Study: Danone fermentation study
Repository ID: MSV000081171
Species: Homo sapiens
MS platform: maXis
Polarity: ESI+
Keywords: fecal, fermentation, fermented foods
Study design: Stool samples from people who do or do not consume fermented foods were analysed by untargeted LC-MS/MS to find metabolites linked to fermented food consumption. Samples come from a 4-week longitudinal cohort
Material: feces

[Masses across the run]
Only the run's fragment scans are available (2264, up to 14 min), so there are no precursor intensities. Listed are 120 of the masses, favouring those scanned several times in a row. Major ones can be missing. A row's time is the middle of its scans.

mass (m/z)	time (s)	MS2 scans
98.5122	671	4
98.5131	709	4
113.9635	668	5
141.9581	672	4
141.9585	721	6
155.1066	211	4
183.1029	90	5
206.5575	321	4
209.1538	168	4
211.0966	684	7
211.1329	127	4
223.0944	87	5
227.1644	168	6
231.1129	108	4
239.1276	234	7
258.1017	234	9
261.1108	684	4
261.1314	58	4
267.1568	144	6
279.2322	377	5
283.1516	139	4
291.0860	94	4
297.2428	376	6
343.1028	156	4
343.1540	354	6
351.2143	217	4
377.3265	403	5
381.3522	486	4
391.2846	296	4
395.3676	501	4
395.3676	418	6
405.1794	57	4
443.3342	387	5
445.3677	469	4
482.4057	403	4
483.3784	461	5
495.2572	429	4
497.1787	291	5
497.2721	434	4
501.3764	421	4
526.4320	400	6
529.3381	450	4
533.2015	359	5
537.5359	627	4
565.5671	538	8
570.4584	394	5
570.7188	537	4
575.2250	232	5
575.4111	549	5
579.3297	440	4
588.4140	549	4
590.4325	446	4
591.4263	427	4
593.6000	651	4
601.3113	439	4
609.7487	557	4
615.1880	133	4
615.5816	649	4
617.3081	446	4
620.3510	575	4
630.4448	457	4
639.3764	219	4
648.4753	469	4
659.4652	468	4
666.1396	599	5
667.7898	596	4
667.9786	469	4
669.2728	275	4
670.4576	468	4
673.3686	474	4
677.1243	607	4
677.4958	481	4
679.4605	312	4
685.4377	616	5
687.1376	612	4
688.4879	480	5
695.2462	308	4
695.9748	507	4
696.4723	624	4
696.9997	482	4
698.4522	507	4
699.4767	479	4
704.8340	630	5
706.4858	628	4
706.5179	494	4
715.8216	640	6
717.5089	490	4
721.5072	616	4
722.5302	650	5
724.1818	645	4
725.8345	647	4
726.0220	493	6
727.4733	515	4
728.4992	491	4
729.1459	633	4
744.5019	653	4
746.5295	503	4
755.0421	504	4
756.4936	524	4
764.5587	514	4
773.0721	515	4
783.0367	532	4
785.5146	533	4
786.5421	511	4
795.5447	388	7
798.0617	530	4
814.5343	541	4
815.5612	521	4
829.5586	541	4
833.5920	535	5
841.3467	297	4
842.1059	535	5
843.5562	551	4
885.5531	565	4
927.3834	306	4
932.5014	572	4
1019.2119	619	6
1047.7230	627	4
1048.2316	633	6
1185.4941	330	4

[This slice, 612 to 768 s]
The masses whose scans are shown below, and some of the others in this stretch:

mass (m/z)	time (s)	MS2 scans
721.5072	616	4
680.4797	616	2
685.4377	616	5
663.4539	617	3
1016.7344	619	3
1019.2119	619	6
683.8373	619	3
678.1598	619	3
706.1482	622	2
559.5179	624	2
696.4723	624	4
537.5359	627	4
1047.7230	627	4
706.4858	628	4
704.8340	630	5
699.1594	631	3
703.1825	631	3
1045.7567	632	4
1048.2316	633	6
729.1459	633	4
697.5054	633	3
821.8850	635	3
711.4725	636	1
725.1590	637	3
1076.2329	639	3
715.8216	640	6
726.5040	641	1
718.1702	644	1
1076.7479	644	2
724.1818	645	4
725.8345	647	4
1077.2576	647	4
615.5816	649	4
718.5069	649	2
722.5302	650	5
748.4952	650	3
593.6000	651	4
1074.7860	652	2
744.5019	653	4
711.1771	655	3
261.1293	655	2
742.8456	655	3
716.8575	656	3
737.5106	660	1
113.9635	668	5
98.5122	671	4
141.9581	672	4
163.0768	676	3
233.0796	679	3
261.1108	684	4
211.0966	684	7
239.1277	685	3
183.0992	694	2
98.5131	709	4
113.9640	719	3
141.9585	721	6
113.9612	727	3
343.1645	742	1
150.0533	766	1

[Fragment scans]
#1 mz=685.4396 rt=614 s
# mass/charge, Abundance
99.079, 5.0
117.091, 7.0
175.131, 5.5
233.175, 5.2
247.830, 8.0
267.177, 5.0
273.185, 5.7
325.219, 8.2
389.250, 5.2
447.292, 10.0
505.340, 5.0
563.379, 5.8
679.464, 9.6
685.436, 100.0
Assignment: Best ion formula, uncertain: C42H63NaO4P+. This ion alone may not settle the call.

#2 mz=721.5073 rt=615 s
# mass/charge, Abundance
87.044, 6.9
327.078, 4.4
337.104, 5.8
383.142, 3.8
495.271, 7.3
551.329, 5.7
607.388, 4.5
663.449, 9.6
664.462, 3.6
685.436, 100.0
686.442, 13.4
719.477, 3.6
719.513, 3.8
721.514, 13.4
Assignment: Best ion formula, uncertain: C44H70N2O4P+. This ion alone may not settle the call. Much of the strong signal is not assigned to this ion.

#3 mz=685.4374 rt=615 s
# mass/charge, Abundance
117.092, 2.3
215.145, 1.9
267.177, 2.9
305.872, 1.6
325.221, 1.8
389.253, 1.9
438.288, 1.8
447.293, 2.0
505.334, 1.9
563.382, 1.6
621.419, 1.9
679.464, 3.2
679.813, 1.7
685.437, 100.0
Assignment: Best ion formula, uncertain: C42H63NaO4P+. This ion alone may not settle the call.

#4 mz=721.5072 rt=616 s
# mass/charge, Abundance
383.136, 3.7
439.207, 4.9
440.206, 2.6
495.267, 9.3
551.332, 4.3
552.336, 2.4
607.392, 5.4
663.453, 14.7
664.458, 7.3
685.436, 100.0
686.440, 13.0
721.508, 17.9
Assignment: Best ion formula, uncertain: C44H70N2O4P+. This ion alone may not settle the call. Much of the strong signal is not assigned to this ion.

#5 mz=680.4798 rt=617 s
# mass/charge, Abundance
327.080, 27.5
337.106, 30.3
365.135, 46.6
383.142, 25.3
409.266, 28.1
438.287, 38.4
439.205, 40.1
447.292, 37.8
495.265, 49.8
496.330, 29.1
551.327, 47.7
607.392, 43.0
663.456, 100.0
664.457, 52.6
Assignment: [M+NH4]+ of C42H63O4P, probably Tris(2,4-di-tert-butylphenyl)phosphate, CC(C)(C)c1ccc(OP(=O)(Oc2ccc(C(C)(C)C)cc2C(C)(C)C)Oc2ccc(C(C)(C)C)cc2C(C)(C)C)c(C(C)(C)C)c1. Likely class: Organic phosphoric acids and derivatives.
Ranked candidates for C42H63O4P [M+NH4]+:
- Tris(2,4-di-tert-butylphenyl)phosphate, CC(C)(C)c1ccc(OP(=O)(Oc2ccc(C(C)(C)C)cc2C(C)(C)C)Oc2ccc(C(C)(C)C)cc2C(C)(C)C)c(C(C)(C)C)c1 (79%)
- other (21%)
Peaks:
- 383.142 = C22H24O4P+
- 438.287 = C25H43O4P+•
- 439.205 = C26H32O4P+
- 495.265 = C30H40O4P+
- 551.327 = C34H48O4P+
- 607.392 = C38H56O4P+ (C4H11N lost)
- 663.456 = C42H64O4P+ (NH3 lost)
- 664.457 = C42H65O4P+•

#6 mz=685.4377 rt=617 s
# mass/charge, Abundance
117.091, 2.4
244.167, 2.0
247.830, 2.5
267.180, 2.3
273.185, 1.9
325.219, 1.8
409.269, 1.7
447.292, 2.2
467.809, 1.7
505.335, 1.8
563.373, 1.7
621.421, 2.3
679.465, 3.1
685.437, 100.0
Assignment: Appears at about the same time as scan 5, and together they fit one molecule, C42H63O4P, as [M+NH4]+ there and [M+Na]+ here. That would make the ion C42H63NaO4P+.

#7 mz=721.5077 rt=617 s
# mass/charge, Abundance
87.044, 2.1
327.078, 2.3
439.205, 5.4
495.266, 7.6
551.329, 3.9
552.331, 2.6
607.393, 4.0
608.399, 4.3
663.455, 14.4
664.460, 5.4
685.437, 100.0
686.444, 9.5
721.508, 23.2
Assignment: Best ion formula, uncertain: C44H70N2O4P+. This ion alone may not settle the call. Much of the strong signal is not assigned to this ion.

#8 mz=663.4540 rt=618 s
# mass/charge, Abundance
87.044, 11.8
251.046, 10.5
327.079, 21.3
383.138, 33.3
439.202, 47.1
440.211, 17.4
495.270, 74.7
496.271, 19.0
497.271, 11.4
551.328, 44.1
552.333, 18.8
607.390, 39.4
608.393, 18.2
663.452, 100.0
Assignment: Comes out with scan 5, and the two masses fit one molecule, C42H63O4P, as [M+NH4]+ there and [M+H]+ here. [M+H]+ of C42H63O4P, probably Tris(2,4-di-tert-butylphenyl)phosphate, CC(C)(C)c1ccc(OP(=O)(Oc2ccc(C(C)(C)C)cc2C(C)(C)C)Oc2ccc(C(C)(C)C)cc2C(C)(C)C)c(C(C)(C)C)c1.

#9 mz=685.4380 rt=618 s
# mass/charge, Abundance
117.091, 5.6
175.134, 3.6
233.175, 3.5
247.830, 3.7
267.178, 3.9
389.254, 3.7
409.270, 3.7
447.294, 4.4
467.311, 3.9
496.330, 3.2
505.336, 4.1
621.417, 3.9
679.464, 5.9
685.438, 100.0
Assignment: Elutes with scan 5, and the two masses fit one molecule, C42H63O4P, as [M+NH4]+ there and [M+Na]+ here. The ion is then C42H63NaO4P+.

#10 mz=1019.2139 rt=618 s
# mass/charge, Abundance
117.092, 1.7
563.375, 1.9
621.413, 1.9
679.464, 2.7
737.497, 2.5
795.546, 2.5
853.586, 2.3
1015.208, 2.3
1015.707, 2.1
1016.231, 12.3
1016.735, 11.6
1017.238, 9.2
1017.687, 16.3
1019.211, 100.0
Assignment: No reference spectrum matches. No confident formula. By mass alone: 117.092 C6H13O2+.

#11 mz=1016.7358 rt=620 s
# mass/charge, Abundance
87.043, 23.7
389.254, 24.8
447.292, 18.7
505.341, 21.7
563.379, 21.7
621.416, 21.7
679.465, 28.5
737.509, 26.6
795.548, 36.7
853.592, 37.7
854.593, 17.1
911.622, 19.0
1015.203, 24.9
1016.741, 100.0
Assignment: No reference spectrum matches. No confident formula.

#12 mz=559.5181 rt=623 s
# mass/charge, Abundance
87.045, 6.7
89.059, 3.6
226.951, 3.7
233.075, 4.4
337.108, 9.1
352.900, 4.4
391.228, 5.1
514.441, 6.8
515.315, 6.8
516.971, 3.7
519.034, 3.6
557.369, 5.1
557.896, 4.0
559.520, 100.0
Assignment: The ion is C34H68N2NaO2+. This ion alone may not settle the call.

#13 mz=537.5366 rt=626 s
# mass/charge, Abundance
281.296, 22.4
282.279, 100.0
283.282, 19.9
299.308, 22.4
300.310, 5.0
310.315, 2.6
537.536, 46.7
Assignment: [M+H]+ of C34H68N2O2; a weak lead is N-[2-(hexadecanoylamino)ethyl]hexadecanamide, CCCCCCCCCCCCCCCC(=O)NCCNC(=O)CCCCCCCCCCCCCCC or something close to it. A better scan would help confirm this.
Peaks:
- 281.296 = C18H37N2+
- 282.279 = C18H36NO+
- 537.536 = C34H69N2O2+ (precursor)

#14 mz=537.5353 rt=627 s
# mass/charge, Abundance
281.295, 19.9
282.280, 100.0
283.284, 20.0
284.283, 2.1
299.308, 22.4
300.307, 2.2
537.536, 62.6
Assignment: [M+H]+ of C34H68N2O2; a weak lead is N-[2-(hexadecanoylamino)ethyl]hexadecanamide, CCCCCCCCCCCCCCCC(=O)NCCNC(=O)CCCCCCCCCCCCCCC or something close to it. Likely class: Fatty Acyls.
Peaks:
- 281.295 = C18H37N2+
- 282.280 = C18H36NO+
- 537.536 = C34H69N2O2+ (precursor)

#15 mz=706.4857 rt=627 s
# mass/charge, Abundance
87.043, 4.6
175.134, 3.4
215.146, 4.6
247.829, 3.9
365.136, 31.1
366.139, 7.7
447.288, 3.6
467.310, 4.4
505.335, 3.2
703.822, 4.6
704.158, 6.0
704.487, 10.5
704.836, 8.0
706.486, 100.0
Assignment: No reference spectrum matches. No confident formula. By mass alone: 87.043 C4H7O2+.

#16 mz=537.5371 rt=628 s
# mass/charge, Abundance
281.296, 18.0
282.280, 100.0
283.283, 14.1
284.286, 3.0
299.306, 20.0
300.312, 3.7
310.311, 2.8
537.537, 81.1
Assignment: [M+H]+ of C34H68N2O2; a weak lead is N-[2-(hexadecanoylamino)ethyl]hexadecanamide, CCCCCCCCCCCCCCCC(=O)NCCNC(=O)CCCCCCCCCCCCCCC or something close to it. Likely class: Fatty Acyls.
Peaks:
- 281.296 = C18H37N2+
- 282.280 = C18H36NO+
- 299.306 = C18H39N2O+
- 537.537 = C34H69N2O2+ (precursor)

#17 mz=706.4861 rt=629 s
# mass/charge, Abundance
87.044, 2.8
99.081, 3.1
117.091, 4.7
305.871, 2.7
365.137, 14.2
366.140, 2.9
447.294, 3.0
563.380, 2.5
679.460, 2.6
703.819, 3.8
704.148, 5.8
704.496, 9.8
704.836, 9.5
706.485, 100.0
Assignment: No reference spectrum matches. No confident formula. By mass alone: 99.081 C6H11O+, 87.044 C4H7O2+.

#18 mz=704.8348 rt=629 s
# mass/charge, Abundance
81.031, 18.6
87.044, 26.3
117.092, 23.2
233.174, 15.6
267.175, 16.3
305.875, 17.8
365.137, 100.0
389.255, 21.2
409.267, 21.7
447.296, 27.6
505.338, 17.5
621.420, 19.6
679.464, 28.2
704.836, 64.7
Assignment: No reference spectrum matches. No confident formula. By mass alone: 117.092 C6H13O2+, 87.044 C4H7O2+.

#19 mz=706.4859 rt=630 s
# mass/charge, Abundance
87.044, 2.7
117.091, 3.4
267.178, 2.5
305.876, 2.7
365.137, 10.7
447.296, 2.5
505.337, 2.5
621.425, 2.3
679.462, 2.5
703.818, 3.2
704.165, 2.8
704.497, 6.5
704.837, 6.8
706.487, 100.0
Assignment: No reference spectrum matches. No confident formula. By mass alone: 87.044 C4H7O2+.

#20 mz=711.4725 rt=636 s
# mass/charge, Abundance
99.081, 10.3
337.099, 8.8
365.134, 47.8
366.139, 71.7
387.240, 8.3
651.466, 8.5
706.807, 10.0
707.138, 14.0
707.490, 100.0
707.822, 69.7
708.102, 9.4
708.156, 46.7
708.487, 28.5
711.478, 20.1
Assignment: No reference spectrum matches. No confident formula. By mass alone: 99.081 C6H11O+.

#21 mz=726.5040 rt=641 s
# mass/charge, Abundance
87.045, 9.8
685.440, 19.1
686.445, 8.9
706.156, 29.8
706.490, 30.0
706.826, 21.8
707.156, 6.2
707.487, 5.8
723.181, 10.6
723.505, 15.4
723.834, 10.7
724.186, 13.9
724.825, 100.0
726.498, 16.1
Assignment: Best ion formula, uncertain: C38H74NNaO8P+. This ion alone may not settle the call.

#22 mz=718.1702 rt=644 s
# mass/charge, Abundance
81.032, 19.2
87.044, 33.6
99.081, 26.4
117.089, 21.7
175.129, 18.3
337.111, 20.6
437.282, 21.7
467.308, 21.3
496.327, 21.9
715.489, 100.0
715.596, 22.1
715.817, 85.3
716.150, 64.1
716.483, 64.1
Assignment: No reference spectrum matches. No confident formula. By mass alone: 87.044 C4H7O2+.

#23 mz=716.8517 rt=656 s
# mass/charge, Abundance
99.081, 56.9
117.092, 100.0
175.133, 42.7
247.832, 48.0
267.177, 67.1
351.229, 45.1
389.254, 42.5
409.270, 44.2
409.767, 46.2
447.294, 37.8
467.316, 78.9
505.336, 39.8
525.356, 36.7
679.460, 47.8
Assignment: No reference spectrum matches. No confident formula. By mass alone: 117.092 C6H13O2+, 99.081 C6H11O+.

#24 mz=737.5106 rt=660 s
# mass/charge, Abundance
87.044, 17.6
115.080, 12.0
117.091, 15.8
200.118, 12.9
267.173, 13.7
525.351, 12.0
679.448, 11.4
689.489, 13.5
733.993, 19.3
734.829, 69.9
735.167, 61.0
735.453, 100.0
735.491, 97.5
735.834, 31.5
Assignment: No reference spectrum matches. No confident formula. By mass alone: 117.091 C6H13O2+, 87.044 C4H7O2+.

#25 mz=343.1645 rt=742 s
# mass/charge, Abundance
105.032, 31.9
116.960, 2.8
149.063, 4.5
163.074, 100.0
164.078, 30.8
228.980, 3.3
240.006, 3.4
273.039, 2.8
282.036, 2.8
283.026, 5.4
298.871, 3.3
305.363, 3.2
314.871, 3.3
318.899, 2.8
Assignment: Best ion formula, uncertain: C19H23N2O4+. A better scan would help confirm this.

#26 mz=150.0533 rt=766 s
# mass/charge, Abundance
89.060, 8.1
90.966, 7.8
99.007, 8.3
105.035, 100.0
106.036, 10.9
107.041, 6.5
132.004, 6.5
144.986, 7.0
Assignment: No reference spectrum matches. No confident formula. By mass alone: 89.060 C4H9O2+.

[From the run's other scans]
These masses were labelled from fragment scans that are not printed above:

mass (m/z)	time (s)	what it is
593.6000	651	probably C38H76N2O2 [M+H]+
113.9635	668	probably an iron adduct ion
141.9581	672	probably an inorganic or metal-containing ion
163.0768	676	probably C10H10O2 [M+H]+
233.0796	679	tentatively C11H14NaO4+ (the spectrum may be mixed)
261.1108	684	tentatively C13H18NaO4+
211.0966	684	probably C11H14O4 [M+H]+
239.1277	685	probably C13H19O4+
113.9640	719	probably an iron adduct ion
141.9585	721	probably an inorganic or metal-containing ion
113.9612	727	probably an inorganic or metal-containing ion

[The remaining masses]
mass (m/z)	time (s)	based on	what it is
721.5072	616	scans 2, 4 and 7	tentatively C44H70N2O4P+ (the spectrum may be mixed)
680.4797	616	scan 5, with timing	probably [M+NH4]+ of the molecule that gives 663.4539 (likely Tris(2,4-di-tert-butylphenyl)phosphate), usually a lab contaminant
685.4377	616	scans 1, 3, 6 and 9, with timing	probably [M+Na]+ of the molecule that gives 663.4539 (likely Tris(2,4-di-tert-butylphenyl)phosphate), usually a lab contaminant
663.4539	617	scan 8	likely Tris(2,4-di-tert-butylphenyl)phosphate, C42H63O4P [M+H]+, usually a lab contaminant
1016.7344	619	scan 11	unassigned
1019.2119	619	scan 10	unassigned
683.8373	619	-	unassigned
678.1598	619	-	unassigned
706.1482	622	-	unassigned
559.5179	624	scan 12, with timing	probably [M+Na]+ of the molecule that gives 537.5359 (tentatively N-[2-(hexadecanoylamino)ethyl]hexadecanamide or an isomer), usually a lab contaminant
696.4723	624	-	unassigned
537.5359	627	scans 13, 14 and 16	tentatively N-[2-(hexadecanoylamino)ethyl]hexadecanamide or an isomer, C34H68N2O2 [M+H]+, usually a lab contaminant
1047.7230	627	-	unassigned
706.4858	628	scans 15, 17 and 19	unassigned
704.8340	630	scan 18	unassigned
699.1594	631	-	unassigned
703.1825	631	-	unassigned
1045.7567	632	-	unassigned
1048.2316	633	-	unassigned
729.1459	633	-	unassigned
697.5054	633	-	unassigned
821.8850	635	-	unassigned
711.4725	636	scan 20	unassigned
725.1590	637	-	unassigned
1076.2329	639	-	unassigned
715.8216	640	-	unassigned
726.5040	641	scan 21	tentatively C38H74NNaO8P+
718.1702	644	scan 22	unassigned
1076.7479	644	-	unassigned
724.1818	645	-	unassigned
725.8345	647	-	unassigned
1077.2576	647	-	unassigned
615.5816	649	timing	probably [M+Na]+ of the molecule that gives 593.6000 (C38H76N2O2)
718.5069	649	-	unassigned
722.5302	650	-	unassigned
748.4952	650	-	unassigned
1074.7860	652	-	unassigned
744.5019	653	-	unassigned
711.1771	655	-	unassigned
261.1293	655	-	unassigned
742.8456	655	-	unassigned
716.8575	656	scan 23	unassigned
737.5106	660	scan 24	unassigned
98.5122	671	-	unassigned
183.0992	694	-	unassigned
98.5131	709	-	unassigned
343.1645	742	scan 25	tentatively C19H23N2O4+
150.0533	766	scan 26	unassigned

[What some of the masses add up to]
- At 617 s, 3 masses probably come from one molecule, likely Tris(2,4-di-tert-butylphenyl)phosphate (C42H63O4P), usually a lab contaminant: 663.4539 [M+H]+, 685.4377 [M+Na]+ and 680.4797 [M+NH4]+.
- At 627 s, 2 masses probably come from one molecule, tentatively N-[2-(hexadecanoylamino)ethyl]hexadecanamide or an isomer (C34H68N2O2), usually a lab contaminant: 537.5359 [M+H]+ and 559.5179 [M+Na]+.
- At 651 s, 2 masses probably come from one molecule, C38H76N2O2: 593.6000 [M+H]+ and 615.5816 [M+Na]+.